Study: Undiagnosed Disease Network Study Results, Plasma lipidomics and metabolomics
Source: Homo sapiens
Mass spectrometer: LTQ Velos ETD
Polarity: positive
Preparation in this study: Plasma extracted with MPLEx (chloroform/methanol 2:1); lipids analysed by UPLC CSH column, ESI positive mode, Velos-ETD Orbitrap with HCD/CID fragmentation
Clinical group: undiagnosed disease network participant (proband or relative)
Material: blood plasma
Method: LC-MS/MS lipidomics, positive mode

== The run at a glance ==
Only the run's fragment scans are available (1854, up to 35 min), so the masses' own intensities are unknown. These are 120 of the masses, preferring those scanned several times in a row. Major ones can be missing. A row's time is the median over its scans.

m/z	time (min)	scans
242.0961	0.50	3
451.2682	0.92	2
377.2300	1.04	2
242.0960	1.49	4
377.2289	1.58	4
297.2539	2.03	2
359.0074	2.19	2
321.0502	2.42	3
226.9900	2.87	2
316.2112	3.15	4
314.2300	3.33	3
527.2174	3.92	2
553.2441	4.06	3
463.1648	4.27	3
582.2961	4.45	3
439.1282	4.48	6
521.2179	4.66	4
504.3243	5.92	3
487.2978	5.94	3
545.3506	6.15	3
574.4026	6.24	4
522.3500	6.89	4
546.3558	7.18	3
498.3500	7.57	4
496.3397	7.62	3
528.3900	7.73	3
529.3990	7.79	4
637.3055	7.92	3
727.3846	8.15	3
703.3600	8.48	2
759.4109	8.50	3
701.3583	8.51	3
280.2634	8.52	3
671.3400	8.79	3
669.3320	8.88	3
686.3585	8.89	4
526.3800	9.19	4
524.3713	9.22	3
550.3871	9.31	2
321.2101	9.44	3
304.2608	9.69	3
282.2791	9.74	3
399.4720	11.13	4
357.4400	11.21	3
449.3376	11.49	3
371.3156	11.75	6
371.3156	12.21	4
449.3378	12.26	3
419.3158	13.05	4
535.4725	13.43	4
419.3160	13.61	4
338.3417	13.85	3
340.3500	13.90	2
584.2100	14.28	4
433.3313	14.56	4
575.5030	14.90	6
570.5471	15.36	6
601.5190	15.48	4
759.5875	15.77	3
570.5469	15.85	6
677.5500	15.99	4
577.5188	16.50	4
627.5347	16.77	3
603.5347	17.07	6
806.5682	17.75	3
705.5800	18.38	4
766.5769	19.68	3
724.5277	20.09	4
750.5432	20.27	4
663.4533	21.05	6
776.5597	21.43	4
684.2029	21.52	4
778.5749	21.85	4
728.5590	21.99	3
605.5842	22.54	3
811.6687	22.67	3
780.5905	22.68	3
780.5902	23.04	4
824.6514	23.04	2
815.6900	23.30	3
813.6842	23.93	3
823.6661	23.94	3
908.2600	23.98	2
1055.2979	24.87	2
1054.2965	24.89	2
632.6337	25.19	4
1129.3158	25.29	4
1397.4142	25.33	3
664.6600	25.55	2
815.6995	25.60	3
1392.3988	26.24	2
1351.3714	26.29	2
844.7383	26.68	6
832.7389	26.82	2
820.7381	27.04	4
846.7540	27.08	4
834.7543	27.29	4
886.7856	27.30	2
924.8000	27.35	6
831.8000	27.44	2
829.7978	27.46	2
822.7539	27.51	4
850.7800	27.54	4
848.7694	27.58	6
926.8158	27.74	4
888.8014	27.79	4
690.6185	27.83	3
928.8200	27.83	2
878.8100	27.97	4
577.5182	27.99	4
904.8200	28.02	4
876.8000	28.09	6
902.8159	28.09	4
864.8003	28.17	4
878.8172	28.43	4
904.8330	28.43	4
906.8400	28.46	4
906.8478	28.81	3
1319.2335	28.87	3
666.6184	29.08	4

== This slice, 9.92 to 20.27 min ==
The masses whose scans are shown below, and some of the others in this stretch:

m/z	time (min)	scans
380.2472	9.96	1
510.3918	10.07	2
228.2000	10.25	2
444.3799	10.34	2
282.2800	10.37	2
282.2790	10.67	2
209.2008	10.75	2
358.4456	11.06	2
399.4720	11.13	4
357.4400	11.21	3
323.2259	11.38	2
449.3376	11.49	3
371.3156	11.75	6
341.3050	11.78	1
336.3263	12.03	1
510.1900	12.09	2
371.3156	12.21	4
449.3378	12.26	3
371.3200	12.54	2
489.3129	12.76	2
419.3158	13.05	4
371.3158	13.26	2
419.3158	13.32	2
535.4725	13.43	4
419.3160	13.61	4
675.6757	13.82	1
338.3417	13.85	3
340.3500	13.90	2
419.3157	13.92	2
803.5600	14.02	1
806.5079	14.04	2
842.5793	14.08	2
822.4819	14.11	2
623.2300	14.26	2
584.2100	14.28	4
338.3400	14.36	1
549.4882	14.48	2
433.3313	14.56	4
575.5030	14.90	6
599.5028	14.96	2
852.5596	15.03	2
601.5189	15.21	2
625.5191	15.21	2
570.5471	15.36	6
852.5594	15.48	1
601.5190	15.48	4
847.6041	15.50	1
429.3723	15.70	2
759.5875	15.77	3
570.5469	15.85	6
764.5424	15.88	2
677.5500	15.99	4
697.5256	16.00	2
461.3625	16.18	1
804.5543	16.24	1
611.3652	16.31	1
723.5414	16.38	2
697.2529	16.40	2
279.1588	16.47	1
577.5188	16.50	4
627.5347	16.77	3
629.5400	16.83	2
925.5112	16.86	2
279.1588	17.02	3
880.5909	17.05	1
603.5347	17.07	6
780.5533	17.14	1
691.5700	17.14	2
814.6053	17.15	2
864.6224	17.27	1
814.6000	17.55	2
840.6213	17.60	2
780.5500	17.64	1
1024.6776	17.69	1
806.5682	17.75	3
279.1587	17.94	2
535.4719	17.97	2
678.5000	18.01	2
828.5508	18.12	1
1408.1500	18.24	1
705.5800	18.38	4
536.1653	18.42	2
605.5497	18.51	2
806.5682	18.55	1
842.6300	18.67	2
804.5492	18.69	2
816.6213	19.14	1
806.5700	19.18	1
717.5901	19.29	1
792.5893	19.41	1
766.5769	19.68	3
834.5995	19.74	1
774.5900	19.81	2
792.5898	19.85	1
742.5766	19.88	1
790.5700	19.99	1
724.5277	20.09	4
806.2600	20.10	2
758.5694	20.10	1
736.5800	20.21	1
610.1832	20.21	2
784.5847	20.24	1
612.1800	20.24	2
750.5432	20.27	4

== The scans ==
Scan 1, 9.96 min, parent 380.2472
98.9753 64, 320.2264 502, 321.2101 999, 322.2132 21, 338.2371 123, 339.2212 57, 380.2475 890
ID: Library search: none. Formula candidates: C18H38NO5S+ 0.23. Neutral losses: C2H2O to 338.2371, C2H4O2 to 320.2264.

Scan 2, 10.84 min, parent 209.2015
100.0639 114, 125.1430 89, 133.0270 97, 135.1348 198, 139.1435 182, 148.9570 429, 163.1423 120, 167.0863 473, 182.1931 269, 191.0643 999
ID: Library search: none. No confident formula.

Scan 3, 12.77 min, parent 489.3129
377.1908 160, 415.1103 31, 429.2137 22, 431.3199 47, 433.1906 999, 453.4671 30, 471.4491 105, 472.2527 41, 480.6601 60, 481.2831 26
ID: Ion formula C29H46O4P+; adduct and structure open. A better scan would help confirm this. Much of the strong signal is not assigned to this ion.

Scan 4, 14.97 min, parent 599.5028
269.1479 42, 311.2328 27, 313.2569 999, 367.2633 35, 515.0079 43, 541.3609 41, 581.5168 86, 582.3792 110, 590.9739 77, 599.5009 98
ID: Best ion formula, uncertain: C39H67O4+. Much of the strong signal is not assigned to this ion.

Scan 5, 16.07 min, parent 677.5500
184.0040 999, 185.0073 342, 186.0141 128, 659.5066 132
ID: Best ion formula, uncertain: C37H76N2O6P+. What was isolated is the M+2 isotope of that ion.

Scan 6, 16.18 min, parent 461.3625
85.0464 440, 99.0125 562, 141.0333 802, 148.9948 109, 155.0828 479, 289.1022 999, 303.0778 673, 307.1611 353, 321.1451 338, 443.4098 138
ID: Best ion formula, uncertain: C29H49O4+. A better scan would help confirm this. Much of the strong signal is not assigned to this ion.

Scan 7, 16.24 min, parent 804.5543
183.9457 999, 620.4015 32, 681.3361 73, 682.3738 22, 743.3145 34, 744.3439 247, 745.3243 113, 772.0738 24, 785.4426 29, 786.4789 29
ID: Ion formula C46H79NO8P+; adduct and structure open. A better scan would help confirm this. Much of the strong signal is not assigned to this ion.

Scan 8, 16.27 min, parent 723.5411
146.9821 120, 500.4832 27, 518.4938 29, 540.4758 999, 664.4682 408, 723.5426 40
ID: A weak lead: SM 34:2;O2, C39H77N2O6P, [M+Na]+.
Assigned peaks: 146.9821 C2H5NaO4P+; 664.4682 C36H68NNaO6P+ (loss of C3H9N); 723.5426 C39H77N2NaO6P+ precursor

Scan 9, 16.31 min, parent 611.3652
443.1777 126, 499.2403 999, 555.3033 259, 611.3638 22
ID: Best ion formula, uncertain: C40H52O3P+.
Possible structures for C40H51O3P [M+H]+ (probability): CC(C)(C)c1ccc(OP(Oc2ccc(-c3ccccc3)cc2)Oc2ccc(C(C)(C)C)cc2C(C)(C)C)c(C(C)(C)C)c1 (in silico), p=0.10; not listed, p=0.90
Assigned peaks: 443.1777 C28H28O3P+; 499.2403 C32H36O3P+; 555.3033 C36H44O3P+ (loss of C4H8); 611.3638 C40H52O3P+ precursor

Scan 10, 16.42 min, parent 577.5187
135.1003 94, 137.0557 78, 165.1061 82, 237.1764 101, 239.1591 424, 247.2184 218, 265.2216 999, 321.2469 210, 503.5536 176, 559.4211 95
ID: Ion formula C37H69O4+; adduct and structure open. A better scan would help confirm this. Much of the strong signal is not assigned to this ion.

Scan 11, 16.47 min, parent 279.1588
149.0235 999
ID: C16H23O4+; most likely C16H22O4 as [M+H]+. No structure assigned.
Possible structures for C16H22O4 [M+H]+ (probability): Dibutyl phthalate, CCCCOC(=O)c1ccccc1C(=O)OCCCC, p=0.27; Octyl hydrogen phthalate, CCCCCCCCOC(=O)c1ccccc1C(=O)O, p=0.07; Diisobutyl phthalate, CC(C)COC(=O)c1ccccc1C(=O)OCC(C)C, p=0.07; not listed, p=0.59
Assigned peaks: 149.0235 C8H5O3+

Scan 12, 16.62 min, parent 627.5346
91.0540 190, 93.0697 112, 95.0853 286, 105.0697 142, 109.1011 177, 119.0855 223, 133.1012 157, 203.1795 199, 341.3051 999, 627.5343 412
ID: Best ion formula, uncertain: C41H71O4+.
Assigned peaks: 91.0540 C7H7+; 93.0697 C7H9+; 95.0853 C7H11+; 105.0697 C8H9+; 109.1011 C8H13+; 119.0855 C9H11+; 133.1012 C10H13+; 203.1795 C15H23+; 341.3051 C21H41O3+; 627.5343 C41H71O4+ precursor

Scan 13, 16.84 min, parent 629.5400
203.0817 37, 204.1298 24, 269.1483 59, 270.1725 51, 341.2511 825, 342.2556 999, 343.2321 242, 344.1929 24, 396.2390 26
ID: Best ion formula, uncertain: C41H71O4+. What was isolated is the M+2 isotope of that ion.

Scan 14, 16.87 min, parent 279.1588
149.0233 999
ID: C16H23O4+; most likely C16H22O4 as [M+H]+. No structure assigned.
Possible structures for C16H22O4 [M+H]+ (probability): Dibutyl phthalate, CCCCOC(=O)c1ccccc1C(=O)OCCCC, p=0.27; Diisobutyl phthalate, CC(C)COC(=O)c1ccccc1C(=O)OCC(C)C, p=0.07; Octyl hydrogen phthalate, CCCCCCCCOC(=O)c1ccccc1C(=O)O, p=0.07; not listed, p=0.59
Assigned peaks: 149.0233 C8H5O3+

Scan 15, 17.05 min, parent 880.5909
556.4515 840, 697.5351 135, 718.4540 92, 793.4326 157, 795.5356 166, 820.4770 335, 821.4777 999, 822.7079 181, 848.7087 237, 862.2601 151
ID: Best ion formula, uncertain: C45H87NO13P+. This ion alone may not settle the call. Much of the strong signal is not assigned to this ion.

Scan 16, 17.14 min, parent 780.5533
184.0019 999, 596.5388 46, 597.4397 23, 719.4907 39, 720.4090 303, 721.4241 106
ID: Best ion formula, uncertain: C44H79NO8P+. A better scan would help confirm this.

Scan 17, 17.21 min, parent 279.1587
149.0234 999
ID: C16H23O4+; most likely C16H22O4 as [M+H]+. No structure assigned. Class: Benzene and substituted derivatives.
Possible structures for C16H22O4 [M+H]+ (probability): Dibutyl phthalate, CCCCOC(=O)c1ccccc1C(=O)OCCCC, p=0.27; Diisobutyl phthalate, CC(C)COC(=O)c1ccccc1C(=O)OCC(C)C, p=0.06; Octyl hydrogen phthalate, CCCCCCCCOC(=O)c1ccccc1C(=O)O, p=0.06; not listed, p=0.61
Assigned peaks: 149.0234 C8H5O3+

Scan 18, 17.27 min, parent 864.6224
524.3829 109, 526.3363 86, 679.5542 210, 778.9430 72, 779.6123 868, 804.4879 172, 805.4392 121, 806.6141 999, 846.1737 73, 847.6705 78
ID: Best ion formula, uncertain: C46H90NO11S+. A better scan would help confirm this.
Assigned peaks: 679.5542 C38H79O7S+; 806.6141 C44H88NO9S+ (loss of C2H2O2)

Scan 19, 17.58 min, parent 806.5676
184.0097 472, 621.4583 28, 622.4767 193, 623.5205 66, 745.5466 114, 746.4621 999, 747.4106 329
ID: Best ion formula, uncertain: C46H81NO8P+. A better scan would help confirm this. Much of the strong signal is not assigned to this ion.

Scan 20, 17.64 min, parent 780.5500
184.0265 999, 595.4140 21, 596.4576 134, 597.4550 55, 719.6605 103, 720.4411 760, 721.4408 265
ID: Best ion formula, uncertain: C44H79NO8P+. Much of the strong signal is not assigned to this ion.

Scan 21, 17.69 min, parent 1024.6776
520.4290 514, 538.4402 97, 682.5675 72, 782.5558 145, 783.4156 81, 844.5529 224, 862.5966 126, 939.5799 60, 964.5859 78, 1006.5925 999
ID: Best ion formula, uncertain: C52H98NO18+. Much of the strong signal is not assigned to this ion.

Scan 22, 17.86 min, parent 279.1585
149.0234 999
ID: C16H23O4+; most likely C16H22O4 as [M+H]+. No structure assigned. Class: Benzene and substituted derivatives.
Possible structures for C16H22O4 [M+H]+ (probability): Dibutyl phthalate, CCCCOC(=O)c1ccccc1C(=O)OCCCC, p=0.27; Diisobutyl phthalate, CC(C)COC(=O)c1ccccc1C(=O)OCC(C)C, p=0.06; Octyl hydrogen phthalate, CCCCCCCCOC(=O)c1ccccc1C(=O)O, p=0.05; not listed, p=0.62
Assigned peaks: 149.0234 C8H5O3+

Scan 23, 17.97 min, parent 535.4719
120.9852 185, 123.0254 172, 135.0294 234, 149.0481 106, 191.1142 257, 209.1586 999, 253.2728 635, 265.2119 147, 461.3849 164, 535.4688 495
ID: Best ion formula, uncertain: C34H63O4+. A better scan would help confirm this. Much of the strong signal is not assigned to this ion.

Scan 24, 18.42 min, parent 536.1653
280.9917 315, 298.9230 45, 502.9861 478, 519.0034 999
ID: Reads as siloxane background ion. A better scan would help confirm this.

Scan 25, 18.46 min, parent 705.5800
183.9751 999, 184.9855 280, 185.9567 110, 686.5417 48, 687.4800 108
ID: Best ion formula, uncertain: C40H82O7P+. A better scan would help confirm this.

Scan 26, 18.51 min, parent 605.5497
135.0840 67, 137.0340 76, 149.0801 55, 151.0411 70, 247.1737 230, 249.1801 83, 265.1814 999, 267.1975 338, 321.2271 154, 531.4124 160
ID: Ion formula C39H73O4+; adduct and structure open. A better scan would help confirm this.

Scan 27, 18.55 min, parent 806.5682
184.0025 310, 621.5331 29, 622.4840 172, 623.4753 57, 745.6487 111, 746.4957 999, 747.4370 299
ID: Best ion formula, uncertain: C46H81NO8P+. Much of the strong signal is not assigned to this ion.

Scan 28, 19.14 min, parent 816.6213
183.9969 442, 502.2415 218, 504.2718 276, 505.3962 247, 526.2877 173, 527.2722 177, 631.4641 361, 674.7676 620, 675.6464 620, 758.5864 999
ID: Best ion formula, uncertain: C44H87N3O8P+. This ion alone may not settle the call.

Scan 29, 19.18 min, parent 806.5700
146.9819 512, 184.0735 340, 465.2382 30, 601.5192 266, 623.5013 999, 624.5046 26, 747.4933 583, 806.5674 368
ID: Likely the lipid PC 36:3 (C44H82NO8P, [M+Na]+).
Assigned peaks: 146.9819 C2H5NaO4P+; 747.4933 C41H73NaO8P+ (loss of C3H9N); 806.5674 C44H82NNaO8P+ precursor

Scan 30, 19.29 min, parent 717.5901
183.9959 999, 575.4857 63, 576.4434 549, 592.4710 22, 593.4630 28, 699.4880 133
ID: Best ion formula, uncertain: C40H82N2O6P+. A better scan would help confirm this.

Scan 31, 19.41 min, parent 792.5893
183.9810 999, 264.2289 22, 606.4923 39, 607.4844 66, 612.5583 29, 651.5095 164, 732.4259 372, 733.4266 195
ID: Best ion formula, uncertain: C46H83NO7P+.

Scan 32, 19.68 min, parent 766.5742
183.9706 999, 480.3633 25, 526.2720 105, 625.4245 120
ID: Best ion formula, uncertain: C44H81NO7P+. Much of the strong signal is not assigned to this ion.

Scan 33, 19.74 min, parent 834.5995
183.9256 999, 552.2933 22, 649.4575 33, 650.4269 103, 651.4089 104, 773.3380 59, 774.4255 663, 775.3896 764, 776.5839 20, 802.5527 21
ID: Best ion formula, uncertain: C48H85NO8P+. A better scan would help confirm this. Much of the strong signal is not assigned to this ion.

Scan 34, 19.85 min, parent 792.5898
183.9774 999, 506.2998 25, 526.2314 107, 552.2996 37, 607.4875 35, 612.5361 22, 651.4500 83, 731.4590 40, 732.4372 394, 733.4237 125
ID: A weak lead: PC 38:4, C46H84NO8P, [M+H-H2O]+.

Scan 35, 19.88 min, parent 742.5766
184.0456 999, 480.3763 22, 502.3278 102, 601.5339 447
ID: Best ion formula, uncertain: C42H81NO7P+. A better scan would help confirm this.

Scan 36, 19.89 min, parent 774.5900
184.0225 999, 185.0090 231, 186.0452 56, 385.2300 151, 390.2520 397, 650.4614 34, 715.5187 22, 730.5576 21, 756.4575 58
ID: Best ion formula, uncertain: C46H80NO8+. A better scan would help confirm this.

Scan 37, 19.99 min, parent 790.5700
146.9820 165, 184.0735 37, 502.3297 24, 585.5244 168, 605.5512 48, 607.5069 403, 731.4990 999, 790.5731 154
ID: C44H82NNaO7P+; most likely C44H82NO7P as [M+Na]+. No structure assigned.
Assigned peaks: 146.9820 C2H5NaO4P+; 605.5512 C39H73O4+; 731.4990 C41H73NaO7P+ (loss of C3H9N); 790.5731 C44H82NNaO7P+ precursor

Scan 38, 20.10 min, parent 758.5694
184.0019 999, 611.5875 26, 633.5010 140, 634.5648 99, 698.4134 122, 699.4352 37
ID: Best ion formula, uncertain: C42H81NO8P+. A better scan would help confirm this.

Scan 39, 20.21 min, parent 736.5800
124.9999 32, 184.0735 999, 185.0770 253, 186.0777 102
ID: A weak lead: PC O-32:0;O, C40H82NO8P, [M+H]+.
Assigned peaks: 184.0735 C5H15NO4P+

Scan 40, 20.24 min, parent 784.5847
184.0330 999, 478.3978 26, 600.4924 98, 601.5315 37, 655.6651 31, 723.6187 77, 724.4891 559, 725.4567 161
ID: Best ion formula, uncertain: C44H83NO8P+. A better scan would help confirm this.

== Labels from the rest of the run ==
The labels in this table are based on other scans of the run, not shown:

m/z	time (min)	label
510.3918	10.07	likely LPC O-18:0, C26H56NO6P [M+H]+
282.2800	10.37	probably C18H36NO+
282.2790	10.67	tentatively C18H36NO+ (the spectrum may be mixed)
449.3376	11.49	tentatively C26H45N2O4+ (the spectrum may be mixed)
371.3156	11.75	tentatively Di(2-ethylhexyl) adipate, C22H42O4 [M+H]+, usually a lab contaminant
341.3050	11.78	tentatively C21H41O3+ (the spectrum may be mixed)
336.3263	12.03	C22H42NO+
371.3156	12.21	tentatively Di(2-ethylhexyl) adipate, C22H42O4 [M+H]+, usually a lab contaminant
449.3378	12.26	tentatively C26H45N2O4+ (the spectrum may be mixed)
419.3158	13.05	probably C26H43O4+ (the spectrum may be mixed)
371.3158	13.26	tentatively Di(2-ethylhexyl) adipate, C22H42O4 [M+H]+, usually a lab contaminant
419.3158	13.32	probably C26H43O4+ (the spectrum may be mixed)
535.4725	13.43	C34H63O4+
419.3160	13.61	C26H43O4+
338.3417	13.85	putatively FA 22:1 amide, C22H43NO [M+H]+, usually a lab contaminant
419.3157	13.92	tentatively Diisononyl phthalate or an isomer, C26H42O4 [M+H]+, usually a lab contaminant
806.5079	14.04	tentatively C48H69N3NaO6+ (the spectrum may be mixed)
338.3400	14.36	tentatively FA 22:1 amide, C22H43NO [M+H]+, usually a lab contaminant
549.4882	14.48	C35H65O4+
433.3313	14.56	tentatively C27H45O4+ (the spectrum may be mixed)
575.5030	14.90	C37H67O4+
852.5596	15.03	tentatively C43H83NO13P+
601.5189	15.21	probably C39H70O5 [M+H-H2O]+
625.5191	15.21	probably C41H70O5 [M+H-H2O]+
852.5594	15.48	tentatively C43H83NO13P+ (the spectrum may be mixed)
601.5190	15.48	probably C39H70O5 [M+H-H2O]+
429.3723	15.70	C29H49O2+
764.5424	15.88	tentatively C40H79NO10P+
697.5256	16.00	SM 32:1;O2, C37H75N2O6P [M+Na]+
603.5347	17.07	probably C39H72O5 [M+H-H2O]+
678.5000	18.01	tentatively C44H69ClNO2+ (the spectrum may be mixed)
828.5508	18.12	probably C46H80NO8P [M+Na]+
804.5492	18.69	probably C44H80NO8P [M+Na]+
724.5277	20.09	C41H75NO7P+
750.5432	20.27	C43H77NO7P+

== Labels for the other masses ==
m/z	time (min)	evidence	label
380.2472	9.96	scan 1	unknown
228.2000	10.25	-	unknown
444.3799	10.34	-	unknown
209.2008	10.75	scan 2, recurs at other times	unknown (perhaps background, or a peak's tail)
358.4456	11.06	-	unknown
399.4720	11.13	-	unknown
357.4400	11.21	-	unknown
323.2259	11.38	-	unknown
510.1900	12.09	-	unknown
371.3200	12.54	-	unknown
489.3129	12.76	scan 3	probably C29H46O4P+ (the spectrum may be mixed)
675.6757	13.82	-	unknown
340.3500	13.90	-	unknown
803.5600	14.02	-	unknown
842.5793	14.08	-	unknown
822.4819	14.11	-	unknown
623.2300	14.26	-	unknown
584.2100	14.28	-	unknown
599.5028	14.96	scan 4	tentatively C39H67O4+ (the spectrum may be mixed)
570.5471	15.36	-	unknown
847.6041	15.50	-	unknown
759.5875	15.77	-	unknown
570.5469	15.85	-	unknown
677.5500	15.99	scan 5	perhaps an isotope peak of C37H76N2O6P+
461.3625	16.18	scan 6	tentatively C29H49O4+ (the spectrum may be mixed)
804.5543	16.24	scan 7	probably C46H79NO8P+ (the spectrum may be mixed)
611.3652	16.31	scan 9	tentatively C40H52O3P+
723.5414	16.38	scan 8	tentatively SM 34:2;O2, C39H77N2O6P [M+Na]+
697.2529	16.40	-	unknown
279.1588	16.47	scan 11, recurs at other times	probably C16H22O4 [M+H]+ (perhaps background, or a peak's tail)
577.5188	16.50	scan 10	probably C37H69O4+ (the spectrum may be mixed)
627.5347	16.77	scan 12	tentatively C41H71O4+
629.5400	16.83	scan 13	perhaps an isotope peak of C41H71O4+
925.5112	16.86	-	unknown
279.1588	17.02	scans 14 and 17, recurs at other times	probably C16H22O4 [M+H]+ (perhaps background, or a peak's tail)
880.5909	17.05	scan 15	tentatively C45H87NO13P+ (the spectrum may be mixed)
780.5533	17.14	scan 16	tentatively C44H79NO8P+
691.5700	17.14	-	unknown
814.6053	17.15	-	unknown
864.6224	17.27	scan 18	tentatively C46H90NO11S+
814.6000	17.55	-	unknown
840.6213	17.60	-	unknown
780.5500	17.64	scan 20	tentatively C44H79NO8P+ (the spectrum may be mixed)
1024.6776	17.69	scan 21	tentatively C52H98NO18+ (the spectrum may be mixed)
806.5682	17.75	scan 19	tentatively C46H81NO8P+ (the spectrum may be mixed)
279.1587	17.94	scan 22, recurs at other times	probably C16H22O4 [M+H]+ (perhaps background, or a peak's tail)
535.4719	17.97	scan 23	tentatively C34H63O4+ (the spectrum may be mixed)
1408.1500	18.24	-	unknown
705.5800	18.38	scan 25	tentatively C40H82O7P+
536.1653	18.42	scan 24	probably a siloxane background ion
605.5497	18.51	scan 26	probably C39H73O4+
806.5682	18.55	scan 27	tentatively C46H81NO8P+ (the spectrum may be mixed)
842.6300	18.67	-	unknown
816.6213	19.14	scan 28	tentatively C44H87N3O8P+
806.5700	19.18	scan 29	likely PC 36:3, C44H82NO8P [M+Na]+
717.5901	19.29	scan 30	tentatively C40H82N2O6P+
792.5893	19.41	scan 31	tentatively C46H83NO7P+
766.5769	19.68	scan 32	tentatively C44H81NO7P+ (the spectrum may be mixed)
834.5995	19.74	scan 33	tentatively C48H85NO8P+ (the spectrum may be mixed)
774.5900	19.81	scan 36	tentatively C46H80NO8+
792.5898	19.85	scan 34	tentatively PC 38:4, C46H84NO8P [M+H-H2O]+
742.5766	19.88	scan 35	tentatively C42H81NO7P+
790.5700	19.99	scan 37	probably C44H82NO7P [M+Na]+
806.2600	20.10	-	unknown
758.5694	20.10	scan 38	tentatively C42H81NO8P+
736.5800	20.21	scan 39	tentatively PC O-32:0;O, C40H82NO8P [M+H]+
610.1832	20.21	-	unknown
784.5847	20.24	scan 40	tentatively C44H83NO8P+
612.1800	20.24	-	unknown